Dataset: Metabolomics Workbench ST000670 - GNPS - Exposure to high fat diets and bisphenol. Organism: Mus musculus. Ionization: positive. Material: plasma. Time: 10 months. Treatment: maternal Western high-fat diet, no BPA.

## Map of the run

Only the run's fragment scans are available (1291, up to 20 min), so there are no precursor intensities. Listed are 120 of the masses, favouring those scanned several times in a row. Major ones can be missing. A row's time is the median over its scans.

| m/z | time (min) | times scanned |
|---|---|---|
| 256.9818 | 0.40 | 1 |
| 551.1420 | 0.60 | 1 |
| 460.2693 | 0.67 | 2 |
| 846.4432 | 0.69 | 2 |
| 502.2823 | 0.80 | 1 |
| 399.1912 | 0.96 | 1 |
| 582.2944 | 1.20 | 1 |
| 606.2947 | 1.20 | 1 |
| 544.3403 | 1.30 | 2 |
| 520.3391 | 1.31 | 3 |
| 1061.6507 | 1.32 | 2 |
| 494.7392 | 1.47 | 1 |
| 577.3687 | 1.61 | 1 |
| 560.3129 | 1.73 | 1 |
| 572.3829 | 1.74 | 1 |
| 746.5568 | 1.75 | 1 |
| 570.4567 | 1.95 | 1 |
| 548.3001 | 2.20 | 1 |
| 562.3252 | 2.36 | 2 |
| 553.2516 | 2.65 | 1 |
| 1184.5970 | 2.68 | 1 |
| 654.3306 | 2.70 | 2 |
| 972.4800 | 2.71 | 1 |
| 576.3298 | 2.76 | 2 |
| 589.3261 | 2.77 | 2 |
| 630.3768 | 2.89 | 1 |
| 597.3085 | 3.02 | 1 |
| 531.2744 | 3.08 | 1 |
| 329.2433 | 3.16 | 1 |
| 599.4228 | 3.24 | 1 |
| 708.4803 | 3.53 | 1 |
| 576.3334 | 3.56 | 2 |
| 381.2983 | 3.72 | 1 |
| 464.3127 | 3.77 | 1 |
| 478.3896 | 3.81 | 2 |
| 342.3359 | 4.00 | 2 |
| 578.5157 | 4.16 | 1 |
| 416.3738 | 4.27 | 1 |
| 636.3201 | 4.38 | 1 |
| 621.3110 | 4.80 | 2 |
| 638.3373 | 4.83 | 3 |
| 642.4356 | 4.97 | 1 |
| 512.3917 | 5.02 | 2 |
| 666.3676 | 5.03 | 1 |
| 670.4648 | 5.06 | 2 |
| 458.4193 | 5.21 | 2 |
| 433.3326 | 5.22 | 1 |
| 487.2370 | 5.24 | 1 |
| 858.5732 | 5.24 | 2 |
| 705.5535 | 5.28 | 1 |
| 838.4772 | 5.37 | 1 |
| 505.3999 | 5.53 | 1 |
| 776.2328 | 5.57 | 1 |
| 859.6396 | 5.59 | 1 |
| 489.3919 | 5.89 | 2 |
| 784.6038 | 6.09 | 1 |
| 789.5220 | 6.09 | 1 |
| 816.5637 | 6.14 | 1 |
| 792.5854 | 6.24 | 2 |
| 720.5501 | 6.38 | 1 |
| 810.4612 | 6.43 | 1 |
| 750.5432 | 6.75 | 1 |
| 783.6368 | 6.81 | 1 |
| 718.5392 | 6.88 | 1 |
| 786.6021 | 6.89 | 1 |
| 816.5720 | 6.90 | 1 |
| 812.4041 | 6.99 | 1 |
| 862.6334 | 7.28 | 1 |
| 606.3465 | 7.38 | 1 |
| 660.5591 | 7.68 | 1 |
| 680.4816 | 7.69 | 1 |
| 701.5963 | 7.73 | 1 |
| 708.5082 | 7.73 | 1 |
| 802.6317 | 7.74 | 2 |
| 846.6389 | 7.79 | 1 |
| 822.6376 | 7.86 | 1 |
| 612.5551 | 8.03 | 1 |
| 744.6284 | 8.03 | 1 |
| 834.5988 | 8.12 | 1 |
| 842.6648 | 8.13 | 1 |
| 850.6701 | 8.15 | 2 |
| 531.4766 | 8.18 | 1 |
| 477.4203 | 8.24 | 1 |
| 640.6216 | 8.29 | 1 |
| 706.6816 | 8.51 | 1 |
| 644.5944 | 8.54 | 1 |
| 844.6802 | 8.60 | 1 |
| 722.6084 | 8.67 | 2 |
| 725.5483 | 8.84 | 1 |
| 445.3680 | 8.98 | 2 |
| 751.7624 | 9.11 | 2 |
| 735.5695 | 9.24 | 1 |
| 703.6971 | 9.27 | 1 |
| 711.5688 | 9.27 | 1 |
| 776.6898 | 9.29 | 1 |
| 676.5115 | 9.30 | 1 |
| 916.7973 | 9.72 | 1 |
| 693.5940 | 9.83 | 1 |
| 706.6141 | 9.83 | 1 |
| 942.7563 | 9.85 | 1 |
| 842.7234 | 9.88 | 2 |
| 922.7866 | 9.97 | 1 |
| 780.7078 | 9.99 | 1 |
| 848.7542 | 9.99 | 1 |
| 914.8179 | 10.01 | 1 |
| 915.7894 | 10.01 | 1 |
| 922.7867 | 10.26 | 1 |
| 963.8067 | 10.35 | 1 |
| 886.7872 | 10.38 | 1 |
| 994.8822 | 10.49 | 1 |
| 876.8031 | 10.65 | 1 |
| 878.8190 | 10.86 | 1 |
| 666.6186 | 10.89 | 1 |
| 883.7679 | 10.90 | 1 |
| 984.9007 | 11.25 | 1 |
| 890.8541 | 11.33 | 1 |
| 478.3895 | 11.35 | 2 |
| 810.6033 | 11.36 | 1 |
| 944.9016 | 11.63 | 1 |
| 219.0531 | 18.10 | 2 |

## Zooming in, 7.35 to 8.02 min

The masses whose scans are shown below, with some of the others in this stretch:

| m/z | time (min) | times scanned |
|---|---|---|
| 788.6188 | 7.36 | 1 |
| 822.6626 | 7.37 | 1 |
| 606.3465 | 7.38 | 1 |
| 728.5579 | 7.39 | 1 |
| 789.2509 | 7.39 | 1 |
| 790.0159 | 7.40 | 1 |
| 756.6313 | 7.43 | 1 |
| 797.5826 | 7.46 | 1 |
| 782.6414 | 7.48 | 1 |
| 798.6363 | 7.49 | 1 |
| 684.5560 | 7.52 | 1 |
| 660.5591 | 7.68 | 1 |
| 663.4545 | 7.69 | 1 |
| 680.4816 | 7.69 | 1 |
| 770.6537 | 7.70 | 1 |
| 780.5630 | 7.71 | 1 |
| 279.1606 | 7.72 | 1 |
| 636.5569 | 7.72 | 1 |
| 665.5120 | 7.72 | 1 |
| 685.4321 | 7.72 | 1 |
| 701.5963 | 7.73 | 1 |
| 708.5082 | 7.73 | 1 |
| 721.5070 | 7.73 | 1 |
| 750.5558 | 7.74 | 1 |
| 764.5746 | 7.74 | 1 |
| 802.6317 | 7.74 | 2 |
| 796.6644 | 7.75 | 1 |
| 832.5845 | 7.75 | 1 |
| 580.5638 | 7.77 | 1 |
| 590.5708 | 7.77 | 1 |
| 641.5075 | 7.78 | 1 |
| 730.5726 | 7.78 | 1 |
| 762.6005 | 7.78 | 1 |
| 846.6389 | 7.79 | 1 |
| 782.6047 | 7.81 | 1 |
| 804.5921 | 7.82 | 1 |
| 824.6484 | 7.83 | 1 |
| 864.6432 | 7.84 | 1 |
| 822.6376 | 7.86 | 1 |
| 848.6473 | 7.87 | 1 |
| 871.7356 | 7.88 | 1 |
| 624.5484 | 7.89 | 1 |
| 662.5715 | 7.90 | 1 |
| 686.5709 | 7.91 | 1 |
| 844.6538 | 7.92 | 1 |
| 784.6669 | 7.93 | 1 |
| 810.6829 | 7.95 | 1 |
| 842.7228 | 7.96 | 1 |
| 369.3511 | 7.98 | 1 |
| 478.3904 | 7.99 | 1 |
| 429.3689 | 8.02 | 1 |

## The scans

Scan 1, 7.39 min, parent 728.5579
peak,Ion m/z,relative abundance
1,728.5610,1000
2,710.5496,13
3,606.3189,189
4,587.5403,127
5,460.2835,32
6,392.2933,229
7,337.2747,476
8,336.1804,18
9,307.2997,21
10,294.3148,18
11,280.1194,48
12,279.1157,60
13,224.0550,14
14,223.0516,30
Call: C41H79NO7P+; most likely C41H78NO7P as [M+H]+. No structure assigned. Class: Glycerophospholipids.
Peak formulas, by exact mass:
223.0516 C11H12O3P+
307.2997 C21H39O+
337.2747 C21H37O3+
460.2835 C23H43NO6P+
587.5403 C39H71O3+
728.5610 C41H79NO7P+ (precursor)

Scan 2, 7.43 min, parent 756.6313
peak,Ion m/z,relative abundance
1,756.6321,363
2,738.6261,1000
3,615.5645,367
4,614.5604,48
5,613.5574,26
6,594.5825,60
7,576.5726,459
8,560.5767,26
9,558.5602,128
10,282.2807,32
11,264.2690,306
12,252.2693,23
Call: The fragments point to hexosylceramide: HexCer 18:1;O2/20:0, C44H85NO8, [M+H]+.
Peak formulas, by exact mass:
264.2690 C18H34N+
558.5602 C38H72NO+
576.5726 C38H74NO2+
594.5825 C38H76NO3+
738.6261 C44H84NO7+ (loss of H2O)
756.6321 C44H86NO8+ (precursor)

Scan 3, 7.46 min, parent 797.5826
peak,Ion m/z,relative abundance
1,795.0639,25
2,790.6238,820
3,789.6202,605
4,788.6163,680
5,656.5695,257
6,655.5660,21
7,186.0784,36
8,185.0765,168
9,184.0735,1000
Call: Composition C44H82N2O8P+; not identified further.

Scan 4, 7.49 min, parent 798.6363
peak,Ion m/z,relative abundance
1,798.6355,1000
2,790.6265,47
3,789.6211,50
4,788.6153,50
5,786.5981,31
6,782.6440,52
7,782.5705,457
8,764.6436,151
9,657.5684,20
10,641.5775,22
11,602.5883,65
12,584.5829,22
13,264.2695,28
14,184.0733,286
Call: Level 3: PC O-38:3 | C46H88NO7P | [M+H]+.
Peak formulas, by exact mass:
184.0733 C5H15NO4P+
264.2695 C18H34N+
602.5883 C40H76NO2+
798.6355 C46H89NO7P+ (precursor)

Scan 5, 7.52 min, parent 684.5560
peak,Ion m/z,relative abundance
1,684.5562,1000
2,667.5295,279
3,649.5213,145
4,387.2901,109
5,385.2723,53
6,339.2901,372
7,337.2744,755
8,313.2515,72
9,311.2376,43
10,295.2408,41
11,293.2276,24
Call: Level 3: DG 40:7 | C43H70O5 | [M+NH4]+.
Peak formulas, by exact mass:
295.2408 C22H31+
311.2376 C22H31O+
313.2515 C22H33O+
337.2744 C21H37O3+
339.2901 C21H39O3+
385.2723 C25H37O3+
387.2901 C25H39O3+
649.5213 C43H69O4+ (loss of H2O + NH3)
667.5295 C43H71O5+ (loss of NH3)
684.5562 C43H74NO5+ (precursor)

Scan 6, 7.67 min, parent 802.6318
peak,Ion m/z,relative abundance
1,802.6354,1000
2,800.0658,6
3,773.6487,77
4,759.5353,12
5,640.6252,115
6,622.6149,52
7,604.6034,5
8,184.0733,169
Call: PC 37:1, C45H88NO8P, [M+H]+; phosphatidylcholine by its class-specific fragments.
Peak formulas, by exact mass:
184.0733 C5H15NO4P+
622.6149 C40H80NO3+
640.6252 C40H82NO4+
802.6354 C45H89NO8P+ (precursor)

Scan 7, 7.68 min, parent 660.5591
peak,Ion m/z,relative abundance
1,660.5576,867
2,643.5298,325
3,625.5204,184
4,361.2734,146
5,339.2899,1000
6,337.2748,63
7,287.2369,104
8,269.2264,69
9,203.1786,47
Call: DG 18:1_20:4, C41H70O5, [M+NH4]+; diacylglycerol by its class-specific fragments.
Peak formulas, by exact mass:
203.1786 C15H23+
269.2264 C20H29+
287.2369 C20H31O+
337.2748 C21H37O3+
339.2899 C21H39O3+
361.2734 C23H37O3+
625.5204 C41H69O4+ (loss of H2O + NH3)
643.5298 C41H71O5+ (loss of NH3)
660.5576 C41H74NO5+ (precursor)

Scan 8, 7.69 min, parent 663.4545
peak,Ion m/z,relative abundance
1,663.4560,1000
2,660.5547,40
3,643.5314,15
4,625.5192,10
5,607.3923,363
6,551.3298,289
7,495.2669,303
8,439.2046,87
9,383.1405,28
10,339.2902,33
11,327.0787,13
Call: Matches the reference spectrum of Tris(2,4-di-tert-butylphenyl)phosphate. Formula C42H63O4P, ion [M+H]+, structure CC(C)(C)c1ccc(OP(=O)(Oc2ccc(C(C)(C)C)cc2C(C)(C)C)Oc2ccc(C(C)(C)C)cc2C(C)(C)C)c(C(C)(C)C)c1. (Organic acids and derivatives / Organic phosphoric acids and derivatives).
Peak formulas, by exact mass:
383.1405 C22H24O4P+
439.2046 C26H32O4P+
495.2669 C30H40O4P+
551.3298 C34H48O4P+
607.3923 C38H56O4P+ (loss of C4H8)
663.4560 C42H64O4P+ (precursor)

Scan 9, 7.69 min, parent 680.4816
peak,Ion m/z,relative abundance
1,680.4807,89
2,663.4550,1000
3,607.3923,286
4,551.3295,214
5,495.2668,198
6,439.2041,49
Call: Elutes with scan 8, and the two masses fit one molecule, C42H63O4P, as [M+H]+ there and [M+NH4]+ here. Likely Tris(2,4-di-tert-butylphenyl)phosphate, CC(C)(C)c1ccc(OP(=O)(Oc2ccc(C(C)(C)C)cc2C(C)(C)C)Oc2ccc(C(C)(C)C)cc2C(C)(C)C)c(C(C)(C)C)c1 (C42H63O4P, [M+NH4]+). Class: Organic phosphoric acids and derivatives.
Peak formulas, by exact mass:
439.2041 C26H32O4P+
495.2668 C30H40O4P+
551.3295 C34H48O4P+
607.3923 C38H56O4P+ (loss of C4H11N)
663.4550 C42H64O4P+ (loss of NH3)
680.4807 C42H67NO4P+ (precursor)
Possible structures for C42H63O4P [M+NH4]+ (probability):
Tris(2,4-di-tert-butylphenyl)phosphate, CC(C)(C)c1ccc(OP(=O)(Oc2ccc(C(C)(C)C)cc2C(C)(C)C)Oc2ccc(C(C)(C)C)cc2C(C)(C)C)c(C(C)(C)C)c1 0.73
tris(3,5-ditert-butylphenyl) phosphate, CC(C)(C)c1cc(OP(=O)(Oc2cc(C(C)(C)C)cc(C(C)(C)C)c2)Oc2cc(C(C)(C)C)cc(C(C)(C)C)c2)cc(C(C)(C)C)c1 0.04
none of these 0.23

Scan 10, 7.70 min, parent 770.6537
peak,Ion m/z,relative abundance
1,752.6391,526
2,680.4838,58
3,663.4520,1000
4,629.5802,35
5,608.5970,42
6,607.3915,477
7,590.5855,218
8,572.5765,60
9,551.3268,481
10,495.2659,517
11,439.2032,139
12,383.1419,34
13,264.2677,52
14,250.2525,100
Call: Composition C45H88NO8+; not identified further. Much of the strong signal is not assigned to this ion.

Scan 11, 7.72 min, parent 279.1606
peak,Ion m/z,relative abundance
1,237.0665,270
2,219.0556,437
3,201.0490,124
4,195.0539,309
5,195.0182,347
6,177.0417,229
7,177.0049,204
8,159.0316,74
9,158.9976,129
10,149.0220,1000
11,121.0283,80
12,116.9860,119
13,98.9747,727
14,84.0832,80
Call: Composition C16H23O4+; not identified further. Much of the strong signal is not assigned to this ion.

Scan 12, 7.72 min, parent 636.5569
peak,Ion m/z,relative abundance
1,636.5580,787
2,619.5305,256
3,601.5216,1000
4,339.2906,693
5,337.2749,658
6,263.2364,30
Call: The fragments point to diacylglycerol: DG 18:1_18:2, C39H70O5, [M+NH4]+.
Peak formulas, by exact mass:
337.2749 C21H37O3+
339.2906 C21H39O3+
601.5216 C39H69O4+ (loss of H2O + NH3)
619.5305 C39H71O5+ (loss of NH3)
636.5580 C39H74NO5+ (precursor)

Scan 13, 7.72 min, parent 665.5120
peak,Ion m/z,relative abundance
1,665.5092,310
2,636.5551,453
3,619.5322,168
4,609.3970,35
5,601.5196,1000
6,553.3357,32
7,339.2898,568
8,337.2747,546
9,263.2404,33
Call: Comes out with scan 7, and the two masses fit one molecule, C41H70O5, as [M+NH4]+ there and [M+Na]+ here. That would make the ion C41H70NaO5+.
Peak formulas, by exact mass:
337.2747 C21H37O3+
339.2898 C21H39O3+
665.5092 C41H70NaO5+ (precursor)

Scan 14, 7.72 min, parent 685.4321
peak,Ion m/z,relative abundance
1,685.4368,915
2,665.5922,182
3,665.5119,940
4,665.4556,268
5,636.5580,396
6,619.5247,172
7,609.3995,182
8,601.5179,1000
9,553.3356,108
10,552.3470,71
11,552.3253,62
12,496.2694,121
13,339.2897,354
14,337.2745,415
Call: Best ion formula, uncertain: C42H63NaO4P+. A better scan would help confirm this. Much of the strong signal is not assigned to this ion.

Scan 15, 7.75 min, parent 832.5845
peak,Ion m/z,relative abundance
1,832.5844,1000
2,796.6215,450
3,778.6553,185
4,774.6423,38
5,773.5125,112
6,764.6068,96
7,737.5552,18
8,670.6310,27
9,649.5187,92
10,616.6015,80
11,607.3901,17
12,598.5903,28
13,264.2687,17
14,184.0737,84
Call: Best ion formula, uncertain: C46H84NNaO8P+. A better scan would help confirm this.

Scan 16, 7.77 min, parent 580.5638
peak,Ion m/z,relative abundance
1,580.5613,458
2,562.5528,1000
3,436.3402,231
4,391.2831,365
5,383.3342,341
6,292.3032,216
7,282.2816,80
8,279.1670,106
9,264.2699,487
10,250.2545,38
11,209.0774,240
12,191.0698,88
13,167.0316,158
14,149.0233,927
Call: ceramide; Cer 18:1;O2/19:0; C37H73NO3; [M+H]+.
Peak formulas, by exact mass:
264.2699 C18H34N+
562.5528 C37H72NO2+ (loss of H2O)
580.5613 C37H74NO3+ (precursor)

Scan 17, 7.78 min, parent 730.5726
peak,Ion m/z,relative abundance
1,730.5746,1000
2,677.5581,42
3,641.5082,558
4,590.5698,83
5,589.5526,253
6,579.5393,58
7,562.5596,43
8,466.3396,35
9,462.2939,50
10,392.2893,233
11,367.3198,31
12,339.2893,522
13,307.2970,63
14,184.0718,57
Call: Composition C41H81NO7P+; not identified further. Class: Glycerophospholipids. A better scan would help confirm this.
Peak formulas, by exact mass:
339.2893 C21H39O3+
367.3198 C23H43O3+
579.5393 C40H69NO+•
589.5526 C39H73O3+
641.5082 C41H70O3P+
730.5746 C41H81NO7P+ (precursor)

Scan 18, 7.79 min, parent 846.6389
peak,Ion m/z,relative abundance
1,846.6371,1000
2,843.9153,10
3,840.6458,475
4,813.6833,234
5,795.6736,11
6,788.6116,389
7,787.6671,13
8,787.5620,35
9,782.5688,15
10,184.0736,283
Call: Best ion formula, uncertain: C48H90NNaO7P+. A better scan would help confirm this.

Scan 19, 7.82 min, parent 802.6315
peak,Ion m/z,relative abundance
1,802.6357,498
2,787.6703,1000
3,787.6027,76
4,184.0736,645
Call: Composition C45H89NO8P+; not identified further.

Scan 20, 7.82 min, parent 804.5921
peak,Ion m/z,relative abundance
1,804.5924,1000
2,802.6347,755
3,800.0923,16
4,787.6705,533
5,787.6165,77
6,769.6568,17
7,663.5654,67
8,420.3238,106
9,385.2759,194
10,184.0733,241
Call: Composition C47H83NO7P+; not identified further.

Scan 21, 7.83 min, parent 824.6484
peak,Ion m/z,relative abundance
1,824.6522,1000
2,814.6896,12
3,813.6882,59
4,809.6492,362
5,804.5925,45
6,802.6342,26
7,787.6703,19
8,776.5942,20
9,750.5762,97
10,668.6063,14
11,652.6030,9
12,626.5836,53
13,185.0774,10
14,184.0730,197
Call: Best ion formula, uncertain: C48H91NO7P+. A better scan would help confirm this.

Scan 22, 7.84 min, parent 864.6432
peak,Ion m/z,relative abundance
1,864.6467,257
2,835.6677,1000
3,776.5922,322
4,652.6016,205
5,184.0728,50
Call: Best ion formula, uncertain: C50H91NO8P+. A better scan would help confirm this. Much of the strong signal is not assigned to this ion.

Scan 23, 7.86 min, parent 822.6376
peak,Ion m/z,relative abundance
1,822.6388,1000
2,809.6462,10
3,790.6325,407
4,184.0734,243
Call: Best ion formula, uncertain: C48H89NO7P+.

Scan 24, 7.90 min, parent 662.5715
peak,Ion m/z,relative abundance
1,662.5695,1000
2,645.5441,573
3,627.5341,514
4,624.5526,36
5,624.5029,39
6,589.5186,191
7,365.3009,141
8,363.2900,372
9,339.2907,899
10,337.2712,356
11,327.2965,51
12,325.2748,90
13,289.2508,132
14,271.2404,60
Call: diacylglycerol; DG 38:4; C41H72O5; [M+NH4]+.
Peak formulas, by exact mass:
325.2748 C20H37O3+
339.2907 C21H39O3+
363.2900 C23H39O3+
589.5186 C38H69O4+ (loss of C3H7NO)
627.5341 C41H71O4+ (loss of H2O + NH3)
645.5441 C41H73O5+ (loss of NH3)
662.5695 C41H76NO5+ (precursor)

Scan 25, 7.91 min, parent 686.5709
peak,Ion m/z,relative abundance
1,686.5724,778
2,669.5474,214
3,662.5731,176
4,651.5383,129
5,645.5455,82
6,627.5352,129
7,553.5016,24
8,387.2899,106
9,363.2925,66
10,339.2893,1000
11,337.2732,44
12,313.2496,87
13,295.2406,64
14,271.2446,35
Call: Lipid: DG 40:6 (C43H72O5, [M+NH4]+).
Peak formulas, by exact mass:
295.2406 C22H31+
337.2732 C21H37O3+
339.2893 C21H39O3+
387.2899 C25H39O3+
627.5352 C41H71O4+ (loss of C2H5NO)
645.5455 C41H73O5+ (loss of C2H3N)
651.5383 C43H71O4+ (loss of H2O + NH3)
669.5474 C43H73O5+ (loss of NH3)
686.5724 C43H76NO5+ (precursor)

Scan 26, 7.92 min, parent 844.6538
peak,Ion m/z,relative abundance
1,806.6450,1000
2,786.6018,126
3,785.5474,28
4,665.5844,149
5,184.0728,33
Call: Best ion formula, uncertain: C49H92NNaO6P+. This ion alone may not settle the call.
Peak formulas, by exact mass:
806.6450 C48H89NO6P+ (loss of CH3Na)

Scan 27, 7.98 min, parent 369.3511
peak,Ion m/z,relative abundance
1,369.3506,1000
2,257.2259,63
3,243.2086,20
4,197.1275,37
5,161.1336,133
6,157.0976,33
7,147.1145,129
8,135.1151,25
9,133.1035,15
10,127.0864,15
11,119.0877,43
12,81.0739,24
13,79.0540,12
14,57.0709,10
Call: Best ion formula, uncertain: C27H45+. A better scan would help confirm this.

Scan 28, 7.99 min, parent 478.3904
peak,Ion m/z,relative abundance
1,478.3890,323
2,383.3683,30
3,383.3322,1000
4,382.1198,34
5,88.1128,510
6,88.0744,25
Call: Best ion formula, uncertain: C29H52NO4+. Class: Steroids and steroid derivatives.
Peak formulas, by exact mass:
88.1128 C5H14N+
383.3322 C27H43O+
478.3890 C29H52NO4+ (precursor)

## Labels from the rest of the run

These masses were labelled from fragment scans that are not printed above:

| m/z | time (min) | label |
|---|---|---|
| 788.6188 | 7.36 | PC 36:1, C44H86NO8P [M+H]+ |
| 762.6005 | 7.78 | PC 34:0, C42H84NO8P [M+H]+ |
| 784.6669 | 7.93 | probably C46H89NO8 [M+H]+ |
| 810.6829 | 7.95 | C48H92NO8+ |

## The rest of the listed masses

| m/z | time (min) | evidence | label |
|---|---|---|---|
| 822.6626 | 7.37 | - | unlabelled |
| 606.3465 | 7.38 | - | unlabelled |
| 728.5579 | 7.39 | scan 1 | probably C41H78NO7P [M+H]+ |
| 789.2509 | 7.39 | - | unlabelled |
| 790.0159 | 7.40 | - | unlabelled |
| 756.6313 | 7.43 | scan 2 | HexCer 18:1;O2/20:0, C44H85NO8 [M+H]+ |
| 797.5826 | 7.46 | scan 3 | probably C44H82N2O8P+ |
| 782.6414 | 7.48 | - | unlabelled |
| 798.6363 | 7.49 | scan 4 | PC O-38:3, C46H88NO7P [M+H]+ |
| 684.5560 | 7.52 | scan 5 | DG 40:7, C43H70O5 [M+NH4]+ |
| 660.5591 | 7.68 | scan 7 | DG 18:1_20:4, C41H70O5 [M+NH4]+ |
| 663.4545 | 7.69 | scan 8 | putatively Tris(2,4-di-tert-butylphenyl)phosphate, C42H63O4P [M+H]+, usually a lab contaminant |
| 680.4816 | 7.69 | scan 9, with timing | probably [M+NH4]+ of the molecule that gives 663.4545 (putatively Tris(2,4-di-tert-butylphenyl)phosphate), usually a lab contaminant |
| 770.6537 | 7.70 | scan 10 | probably C45H88NO8+ (the spectrum may be mixed) |
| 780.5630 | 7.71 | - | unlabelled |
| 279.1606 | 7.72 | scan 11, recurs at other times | probably C16H23O4+ (the spectrum may be mixed) (perhaps background, or a peak's tail) |
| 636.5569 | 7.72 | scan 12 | DG 18:1_18:2, C39H70O5 [M+NH4]+ |
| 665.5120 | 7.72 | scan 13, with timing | probably [M+Na]+ of the molecule that gives 660.5591 (DG 18:1_20:4) |
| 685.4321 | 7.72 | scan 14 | tentatively C42H63NaO4P+ (the spectrum may be mixed) |
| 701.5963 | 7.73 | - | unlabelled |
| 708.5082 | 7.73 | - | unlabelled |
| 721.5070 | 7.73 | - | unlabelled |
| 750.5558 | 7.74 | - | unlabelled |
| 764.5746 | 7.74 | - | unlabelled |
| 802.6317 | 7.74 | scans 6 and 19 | PC 37:1, C45H88NO8P [M+H]+ |
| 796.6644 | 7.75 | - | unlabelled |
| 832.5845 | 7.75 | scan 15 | tentatively C46H84NNaO8P+ |
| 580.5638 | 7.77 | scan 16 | Cer 18:1;O2/19:0, C37H73NO3 [M+H]+ |
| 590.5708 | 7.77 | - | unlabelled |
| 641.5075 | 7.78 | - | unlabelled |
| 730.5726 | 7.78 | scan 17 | probably C41H81NO7P+ |
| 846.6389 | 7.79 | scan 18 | tentatively C48H90NNaO7P+ |
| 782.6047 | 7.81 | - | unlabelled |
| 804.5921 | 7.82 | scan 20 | probably C47H83NO7P+ |
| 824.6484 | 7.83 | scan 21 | tentatively C48H91NO7P+ |
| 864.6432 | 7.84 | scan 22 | tentatively C50H91NO8P+ (the spectrum may be mixed) |
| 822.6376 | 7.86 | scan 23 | tentatively C48H89NO7P+ |
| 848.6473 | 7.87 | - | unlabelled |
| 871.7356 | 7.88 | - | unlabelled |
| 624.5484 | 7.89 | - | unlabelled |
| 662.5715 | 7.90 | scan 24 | DG 38:4, C41H72O5 [M+NH4]+ |
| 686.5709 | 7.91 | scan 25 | DG 40:6, C43H72O5 [M+NH4]+ |
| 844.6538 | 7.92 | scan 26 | tentatively C49H92NNaO6P+ |
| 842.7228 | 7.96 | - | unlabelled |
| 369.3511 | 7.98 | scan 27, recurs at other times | tentatively C27H45+ (perhaps background, or a peak's tail) |
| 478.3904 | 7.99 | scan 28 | tentatively C29H52NO4+ |
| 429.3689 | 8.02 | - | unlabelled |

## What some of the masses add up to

- At 7.68 min, 2 masses probably come from one molecule, DG 18:1_20:4 (C41H70O5): 660.5591 [M+NH4]+ and 665.5120 [M+Na]+.
- At 7.69 min, 2 masses probably come from one molecule, putatively Tris(2,4-di-tert-butylphenyl)phosphate (C42H63O4P), usually a lab contaminant: 663.4545 [M+H]+ and 680.4816 [M+NH4]+.